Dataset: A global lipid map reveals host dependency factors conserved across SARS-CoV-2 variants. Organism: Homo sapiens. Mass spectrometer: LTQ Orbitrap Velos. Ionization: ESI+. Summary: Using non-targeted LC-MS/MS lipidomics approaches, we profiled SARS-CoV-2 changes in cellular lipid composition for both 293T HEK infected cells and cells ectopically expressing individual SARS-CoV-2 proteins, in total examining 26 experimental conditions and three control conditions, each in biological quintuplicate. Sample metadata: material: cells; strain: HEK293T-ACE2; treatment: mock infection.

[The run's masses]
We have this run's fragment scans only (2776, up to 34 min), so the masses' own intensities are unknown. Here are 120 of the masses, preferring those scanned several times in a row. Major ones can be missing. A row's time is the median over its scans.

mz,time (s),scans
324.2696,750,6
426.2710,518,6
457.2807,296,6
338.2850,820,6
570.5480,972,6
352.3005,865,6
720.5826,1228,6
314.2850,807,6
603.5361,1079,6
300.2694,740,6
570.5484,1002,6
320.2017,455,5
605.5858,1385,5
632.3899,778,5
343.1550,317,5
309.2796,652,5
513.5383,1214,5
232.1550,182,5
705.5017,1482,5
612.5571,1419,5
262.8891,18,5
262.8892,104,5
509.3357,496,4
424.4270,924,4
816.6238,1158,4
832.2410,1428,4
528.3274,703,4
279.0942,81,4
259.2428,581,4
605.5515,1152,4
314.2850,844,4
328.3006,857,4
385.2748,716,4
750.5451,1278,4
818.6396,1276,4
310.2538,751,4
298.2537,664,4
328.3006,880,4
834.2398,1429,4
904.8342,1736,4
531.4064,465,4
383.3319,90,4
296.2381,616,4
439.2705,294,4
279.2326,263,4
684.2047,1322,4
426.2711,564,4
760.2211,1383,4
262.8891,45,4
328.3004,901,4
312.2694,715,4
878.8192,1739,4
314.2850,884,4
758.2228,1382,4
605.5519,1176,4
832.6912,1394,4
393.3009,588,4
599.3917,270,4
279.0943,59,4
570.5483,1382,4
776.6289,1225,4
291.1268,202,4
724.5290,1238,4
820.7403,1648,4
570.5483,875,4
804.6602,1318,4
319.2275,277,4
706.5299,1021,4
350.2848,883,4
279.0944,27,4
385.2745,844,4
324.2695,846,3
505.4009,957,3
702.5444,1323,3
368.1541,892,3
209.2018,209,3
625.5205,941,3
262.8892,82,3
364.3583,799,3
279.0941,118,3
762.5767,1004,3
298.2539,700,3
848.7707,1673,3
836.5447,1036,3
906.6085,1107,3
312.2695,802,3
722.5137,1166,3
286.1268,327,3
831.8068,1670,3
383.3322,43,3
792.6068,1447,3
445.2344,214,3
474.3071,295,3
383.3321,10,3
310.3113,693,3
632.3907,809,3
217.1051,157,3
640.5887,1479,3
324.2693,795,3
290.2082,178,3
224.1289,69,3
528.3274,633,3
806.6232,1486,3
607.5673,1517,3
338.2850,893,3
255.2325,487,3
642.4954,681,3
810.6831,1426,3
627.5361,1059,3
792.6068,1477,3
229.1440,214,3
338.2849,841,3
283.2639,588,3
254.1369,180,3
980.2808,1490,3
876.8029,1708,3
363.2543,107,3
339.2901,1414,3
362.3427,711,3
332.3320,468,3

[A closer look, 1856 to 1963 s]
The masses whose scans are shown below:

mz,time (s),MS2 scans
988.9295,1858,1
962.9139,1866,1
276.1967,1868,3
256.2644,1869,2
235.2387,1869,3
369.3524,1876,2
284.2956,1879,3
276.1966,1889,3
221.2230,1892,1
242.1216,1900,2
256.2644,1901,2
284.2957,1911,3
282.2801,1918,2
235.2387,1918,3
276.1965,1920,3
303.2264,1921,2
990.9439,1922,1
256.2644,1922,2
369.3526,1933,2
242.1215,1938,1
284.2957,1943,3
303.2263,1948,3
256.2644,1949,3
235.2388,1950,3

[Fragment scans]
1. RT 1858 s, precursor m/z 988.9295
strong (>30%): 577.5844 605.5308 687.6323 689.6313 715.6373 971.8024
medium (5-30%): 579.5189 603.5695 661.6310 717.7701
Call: Ion formula C63H122NO6+; adduct and structure open.

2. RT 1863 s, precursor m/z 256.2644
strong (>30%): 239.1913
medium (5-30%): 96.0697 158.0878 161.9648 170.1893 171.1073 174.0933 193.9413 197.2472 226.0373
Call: Tentative composition C16H34NO+. A better scan would help confirm this. Much of the strong signal is not assigned to this ion.

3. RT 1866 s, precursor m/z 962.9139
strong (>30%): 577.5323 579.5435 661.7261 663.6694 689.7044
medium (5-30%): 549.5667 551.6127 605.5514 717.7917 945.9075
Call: Ion formula C61H120NO6+; adduct and structure open. Likely class: Glycerolipids.
Peaks:
m/z 551.6127 C38H79O+
m/z 605.5514 C39H73O4+
m/z 661.7261 C46H93O+
m/z 663.6694 C44H87O3+

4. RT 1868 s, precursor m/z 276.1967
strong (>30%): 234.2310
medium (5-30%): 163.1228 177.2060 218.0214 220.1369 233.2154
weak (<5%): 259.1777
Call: Ion formula C17H26NO2+; adduct and structure open. A better scan would help confirm this. Much of the strong signal is not assigned to this ion.

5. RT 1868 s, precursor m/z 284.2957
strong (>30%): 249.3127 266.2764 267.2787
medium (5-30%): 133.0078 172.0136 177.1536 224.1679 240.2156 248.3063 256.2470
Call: Tentative composition C18H38NO+. Much of the strong signal is not assigned to this ion.

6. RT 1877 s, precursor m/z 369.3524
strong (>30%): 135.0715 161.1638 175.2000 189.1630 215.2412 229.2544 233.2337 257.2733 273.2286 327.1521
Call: Ion formula C27H45+; adduct and structure open. A better scan would help confirm this. Much of the strong signal is not assigned to this ion.

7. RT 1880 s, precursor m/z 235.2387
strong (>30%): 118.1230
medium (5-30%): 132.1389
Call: Tentative composition C12H31N2O2+.
Peaks:
m/z 118.1230 C6H16NO+ loss of C6H15NO
m/z 132.1389 C7H18NO+ loss of C5H13NO

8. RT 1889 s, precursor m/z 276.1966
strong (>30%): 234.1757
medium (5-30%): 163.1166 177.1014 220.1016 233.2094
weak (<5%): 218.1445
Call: Ion formula C17H26NO2+; adduct and structure open. A better scan would help confirm this. Much of the strong signal is not assigned to this ion.

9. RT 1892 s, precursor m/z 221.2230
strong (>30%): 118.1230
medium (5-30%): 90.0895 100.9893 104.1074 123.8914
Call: Small ions: 118.1230 C6H16NO+, 104.1074 C5H14NO+. No formula scored well. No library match.

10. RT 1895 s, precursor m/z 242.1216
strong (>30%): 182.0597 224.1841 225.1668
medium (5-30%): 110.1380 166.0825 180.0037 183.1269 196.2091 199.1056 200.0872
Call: Tentative composition C12H20NO2S+. A better scan would help confirm this. Much of the strong signal is not assigned to this ion.

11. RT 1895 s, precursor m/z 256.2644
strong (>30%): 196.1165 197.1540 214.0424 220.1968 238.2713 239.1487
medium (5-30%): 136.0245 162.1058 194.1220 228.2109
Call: Tentative composition C16H34NO+. A better scan would help confirm this. Much of the strong signal is not assigned to this ion.

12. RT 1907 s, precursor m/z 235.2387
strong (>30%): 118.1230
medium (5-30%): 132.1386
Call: Tentative composition C12H31N2O2+.
Peaks:
m/z 118.1230 C6H16NO+ loss of C6H15NO
m/z 132.1386 C7H18NO+ loss of C5H13NO

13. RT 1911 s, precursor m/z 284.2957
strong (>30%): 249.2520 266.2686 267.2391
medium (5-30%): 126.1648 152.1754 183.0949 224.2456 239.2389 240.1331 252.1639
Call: Tentative composition C18H38NO+. Much of the strong signal is not assigned to this ion.

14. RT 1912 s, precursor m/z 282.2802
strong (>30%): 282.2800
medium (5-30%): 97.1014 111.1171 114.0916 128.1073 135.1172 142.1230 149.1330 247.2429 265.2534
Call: A weak lead: FA 18:1 amide, C18H35NO, [M+H]+.
Peaks:
m/z 97.1014 C7H13+ loss of C11H23NO
m/z 111.1171 C8H15+ loss of C10H21NO
m/z 114.0916 C6H12NO+ loss of C12H24
m/z 128.1073 C7H14NO+ loss of C11H22
m/z 135.1172 C10H15+
m/z 142.1230 C8H16NO+ loss of C10H20
m/z 149.1330 C11H17+
m/z 247.2429 C18H31+ loss of H2O + NH3
m/z 265.2534 C18H33O+ loss of NH3
m/z 282.2800 precursor

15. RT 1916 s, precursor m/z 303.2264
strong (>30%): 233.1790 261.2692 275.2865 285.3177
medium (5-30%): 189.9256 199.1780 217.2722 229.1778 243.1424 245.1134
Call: Tentative composition C13H32N2NaO4+. This ion alone may not settle the call. Much of the strong signal is not assigned to this ion.

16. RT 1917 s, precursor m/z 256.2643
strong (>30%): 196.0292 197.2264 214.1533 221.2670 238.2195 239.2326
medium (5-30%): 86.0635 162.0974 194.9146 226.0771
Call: Tentative composition C16H34NO+. A better scan would help confirm this. Much of the strong signal is not assigned to this ion.

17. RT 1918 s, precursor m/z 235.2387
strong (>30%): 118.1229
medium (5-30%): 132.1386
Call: Tentative composition C12H31N2O2+.
Peaks:
m/z 118.1229 C6H16NO+ loss of C6H15NO
m/z 132.1386 C7H18NO+ loss of C5H13NO

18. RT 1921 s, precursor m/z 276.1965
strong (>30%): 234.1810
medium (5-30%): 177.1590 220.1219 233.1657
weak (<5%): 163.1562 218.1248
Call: Ion formula C17H26NO2+; adduct and structure open. A better scan would help confirm this. Much of the strong signal is not assigned to this ion.

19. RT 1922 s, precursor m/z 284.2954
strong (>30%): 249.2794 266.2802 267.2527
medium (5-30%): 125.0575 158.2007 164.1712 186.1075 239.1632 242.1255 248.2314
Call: Tentative composition C18H38NO+. Much of the strong signal is not assigned to this ion.

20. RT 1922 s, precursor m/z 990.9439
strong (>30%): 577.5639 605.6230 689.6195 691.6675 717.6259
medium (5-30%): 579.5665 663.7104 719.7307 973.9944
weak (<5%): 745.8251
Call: Tentative composition C63H124NO6+.

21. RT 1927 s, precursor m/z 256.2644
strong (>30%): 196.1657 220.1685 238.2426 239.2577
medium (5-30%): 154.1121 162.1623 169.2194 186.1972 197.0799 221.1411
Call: Tentative composition C16H34NO+. A better scan would help confirm this. Much of the strong signal is not assigned to this ion.

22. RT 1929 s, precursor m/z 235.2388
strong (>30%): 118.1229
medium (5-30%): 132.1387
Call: Tentative composition C12H31N2O2+.
Peaks:
m/z 118.1229 C6H16NO+ loss of C6H15NO
m/z 132.1387 C7H18NO+ loss of C5H13NO

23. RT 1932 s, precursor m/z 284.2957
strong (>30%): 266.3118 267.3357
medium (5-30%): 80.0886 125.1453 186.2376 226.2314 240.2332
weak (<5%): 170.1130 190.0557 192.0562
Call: Tentative composition C18H38NO+. Much of the strong signal is not assigned to this ion.

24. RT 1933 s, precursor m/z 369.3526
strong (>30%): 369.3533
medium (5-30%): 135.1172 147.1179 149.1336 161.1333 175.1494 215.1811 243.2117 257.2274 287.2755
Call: Likely Cholesterol, CC(C)CCCC(C)C1CCC2C3CC=C4CC(O)CCC4(C)C3CCC12C or a close isomer (C27H46O, [M+H-H2O]+).
Candidates, with the chance of each:
Cholesterol, CC(C)CCCC(C)C1CCC2C3CC=C4CC(O)CCC4(C)C3CCC12C as [M+H-H2O]+ (28%)
CCCCCCC(C)C1CCC2C3CC=C4CC(O)CCC4(C)C3CCC12C as [M+H-H2O]+ (10%)
5-beta-cholestan-3-beta,6-beta-diol, CC(C)CCCC(C)C1CCC2C3CC(O)C4CC(O)CCC4(C)C3CCC12C as [M+H-2H2O]+ (8%)
5beta-cholestane-3alpha,7alpha-diol, CC(C)CCCC(C)C1CCC2C3C(O)CC4CC(O)CCC4(C)C3CCC12C as [M+H-2H2O]+ (4%)
CC(CCC(C)(C)C)C1CCC2C3CC=C4CC(O)CCC4(C)C3CCC12C as [M+H-H2O]+ (4%)
none of these (46%)
Peaks:
m/z 135.1172 C10H15+
m/z 147.1179 C11H15+
m/z 149.1336 C11H17+
m/z 161.1333 C12H17+
m/z 175.1494 C13H19+ loss of C14H26
m/z 243.2117 C18H27+ loss of C9H18
m/z 257.2274 C19H29+ loss of C8H16
m/z 369.3533 precursor

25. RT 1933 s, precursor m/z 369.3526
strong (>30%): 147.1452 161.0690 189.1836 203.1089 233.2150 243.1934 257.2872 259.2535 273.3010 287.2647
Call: Ion formula C27H45+; adduct and structure open. A better scan would help confirm this. Much of the strong signal is not assigned to this ion.

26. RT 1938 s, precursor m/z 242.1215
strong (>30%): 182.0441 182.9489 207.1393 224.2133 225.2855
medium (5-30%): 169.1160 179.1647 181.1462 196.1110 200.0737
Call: Tentative composition C12H20NO2S+. Much of the strong signal is not assigned to this ion.

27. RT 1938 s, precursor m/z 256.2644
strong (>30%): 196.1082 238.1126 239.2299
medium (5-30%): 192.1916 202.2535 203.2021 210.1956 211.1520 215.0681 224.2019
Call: Tentative composition C16H34NO+. A better scan would help confirm this. Much of the strong signal is not assigned to this ion.

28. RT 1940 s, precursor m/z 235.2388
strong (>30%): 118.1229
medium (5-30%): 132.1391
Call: Tentative composition C12H31N2O2+.
Peaks:
m/z 118.1229 C6H16NO+ loss of C6H15NO
m/z 132.1391 C7H18NO+ loss of C5H13NO

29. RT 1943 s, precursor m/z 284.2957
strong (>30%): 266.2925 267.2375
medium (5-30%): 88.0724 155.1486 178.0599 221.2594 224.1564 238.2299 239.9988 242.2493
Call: Tentative composition C18H38NO+. Much of the strong signal is not assigned to this ion.

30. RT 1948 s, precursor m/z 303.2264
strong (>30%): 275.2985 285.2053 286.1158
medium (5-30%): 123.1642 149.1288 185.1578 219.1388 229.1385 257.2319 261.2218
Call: Small ions: 149.1288 C6H17N2O2+. No formula scored well. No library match.

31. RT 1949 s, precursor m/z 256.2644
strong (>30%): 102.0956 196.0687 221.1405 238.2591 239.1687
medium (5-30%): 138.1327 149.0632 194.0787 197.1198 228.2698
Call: Tentative composition C16H34NO+. A better scan would help confirm this. Much of the strong signal is not assigned to this ion.

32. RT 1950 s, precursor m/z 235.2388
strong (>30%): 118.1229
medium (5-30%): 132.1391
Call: Tentative composition C12H31N2O2+.
Peaks:
m/z 118.1229 C6H16NO+ loss of C6H15NO
m/z 132.1391 C7H18NO+ loss of C5H13NO

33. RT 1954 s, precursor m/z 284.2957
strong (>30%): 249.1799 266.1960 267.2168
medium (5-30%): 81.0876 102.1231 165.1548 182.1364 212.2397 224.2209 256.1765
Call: Tentative composition C18H38NO+. Much of the strong signal is not assigned to this ion.

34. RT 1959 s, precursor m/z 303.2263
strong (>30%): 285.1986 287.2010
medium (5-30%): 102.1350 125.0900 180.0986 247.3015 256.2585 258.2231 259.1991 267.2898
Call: Tentative composition C13H32N2NaO4+. This ion alone may not settle the call. Much of the strong signal is not assigned to this ion.

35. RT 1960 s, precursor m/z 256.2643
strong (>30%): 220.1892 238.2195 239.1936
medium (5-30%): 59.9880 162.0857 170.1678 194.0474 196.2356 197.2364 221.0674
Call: Tentative composition C16H34NO+. A better scan would help confirm this. Much of the strong signal is not assigned to this ion.

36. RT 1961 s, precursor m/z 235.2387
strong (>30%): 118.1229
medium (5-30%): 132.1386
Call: Tentative composition C12H31N2O2+.
Peaks:
m/z 118.1229 C6H16NO+ loss of C6H15NO
m/z 132.1386 C7H18NO+ loss of C5H13NO

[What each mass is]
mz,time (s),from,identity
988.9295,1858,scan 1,probably C63H122NO6+
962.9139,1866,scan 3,C61H120NO6+
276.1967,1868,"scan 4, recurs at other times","probably C17H26NO2+ (the spectrum may be mixed) (perhaps background, or a peak's tail)"
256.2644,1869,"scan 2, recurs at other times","tentatively C16H34NO+ (the spectrum may be mixed) (perhaps background, or a peak's tail)"
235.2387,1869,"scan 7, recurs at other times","tentatively C12H31N2O2+ (perhaps background, or a peak's tail)"
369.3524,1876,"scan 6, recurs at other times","probably C27H45+ (the spectrum may be mixed) (perhaps background, or a peak's tail)"
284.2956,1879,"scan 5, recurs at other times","tentatively C18H38NO+ (the spectrum may be mixed) (perhaps background, or a peak's tail)"
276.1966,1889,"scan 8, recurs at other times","probably C17H26NO2+ (the spectrum may be mixed) (perhaps background, or a peak's tail)"
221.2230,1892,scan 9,unknown
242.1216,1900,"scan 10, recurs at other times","tentatively C12H20NO2S+ (the spectrum may be mixed) (perhaps background, or a peak's tail)"
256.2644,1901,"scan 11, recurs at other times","tentatively C16H34NO+ (the spectrum may be mixed) (perhaps background, or a peak's tail)"
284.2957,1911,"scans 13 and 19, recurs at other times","tentatively C18H38NO+ (the spectrum may be mixed) (perhaps background, or a peak's tail)"
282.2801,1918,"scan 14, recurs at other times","tentatively FA 18:1 amide, C18H35NO [M+H]+, usually a lab contaminant (perhaps background, or a peak's tail)"
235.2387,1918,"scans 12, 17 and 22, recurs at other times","tentatively C12H31N2O2+ (perhaps background, or a peak's tail)"
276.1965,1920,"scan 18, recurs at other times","probably C17H26NO2+ (the spectrum may be mixed) (perhaps background, or a peak's tail)"
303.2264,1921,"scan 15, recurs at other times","tentatively C13H32N2NaO4+ (the spectrum may be mixed) (perhaps background, or a peak's tail)"
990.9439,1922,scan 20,tentatively C63H124NO6+
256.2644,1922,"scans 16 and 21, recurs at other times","tentatively C16H34NO+ (the spectrum may be mixed) (perhaps background, or a peak's tail)"
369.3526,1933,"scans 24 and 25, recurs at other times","likely Cholesterol or an isomer, C27H46O [M+H-H2O]+ (perhaps background, or a peak's tail)"
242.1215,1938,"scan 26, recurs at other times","tentatively C12H20NO2S+ (the spectrum may be mixed) (perhaps background, or a peak's tail)"
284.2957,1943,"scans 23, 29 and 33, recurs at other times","tentatively C18H38NO+ (the spectrum may be mixed) (perhaps background, or a peak's tail)"
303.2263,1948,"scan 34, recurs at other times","tentatively C13H32N2NaO4+ (the spectrum may be mixed) (perhaps background, or a peak's tail)"
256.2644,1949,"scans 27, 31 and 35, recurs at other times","tentatively C16H34NO+ (the spectrum may be mixed) (perhaps background, or a peak's tail)"
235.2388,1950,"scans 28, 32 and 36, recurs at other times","tentatively C12H31N2O2+ (perhaps background, or a peak's tail)"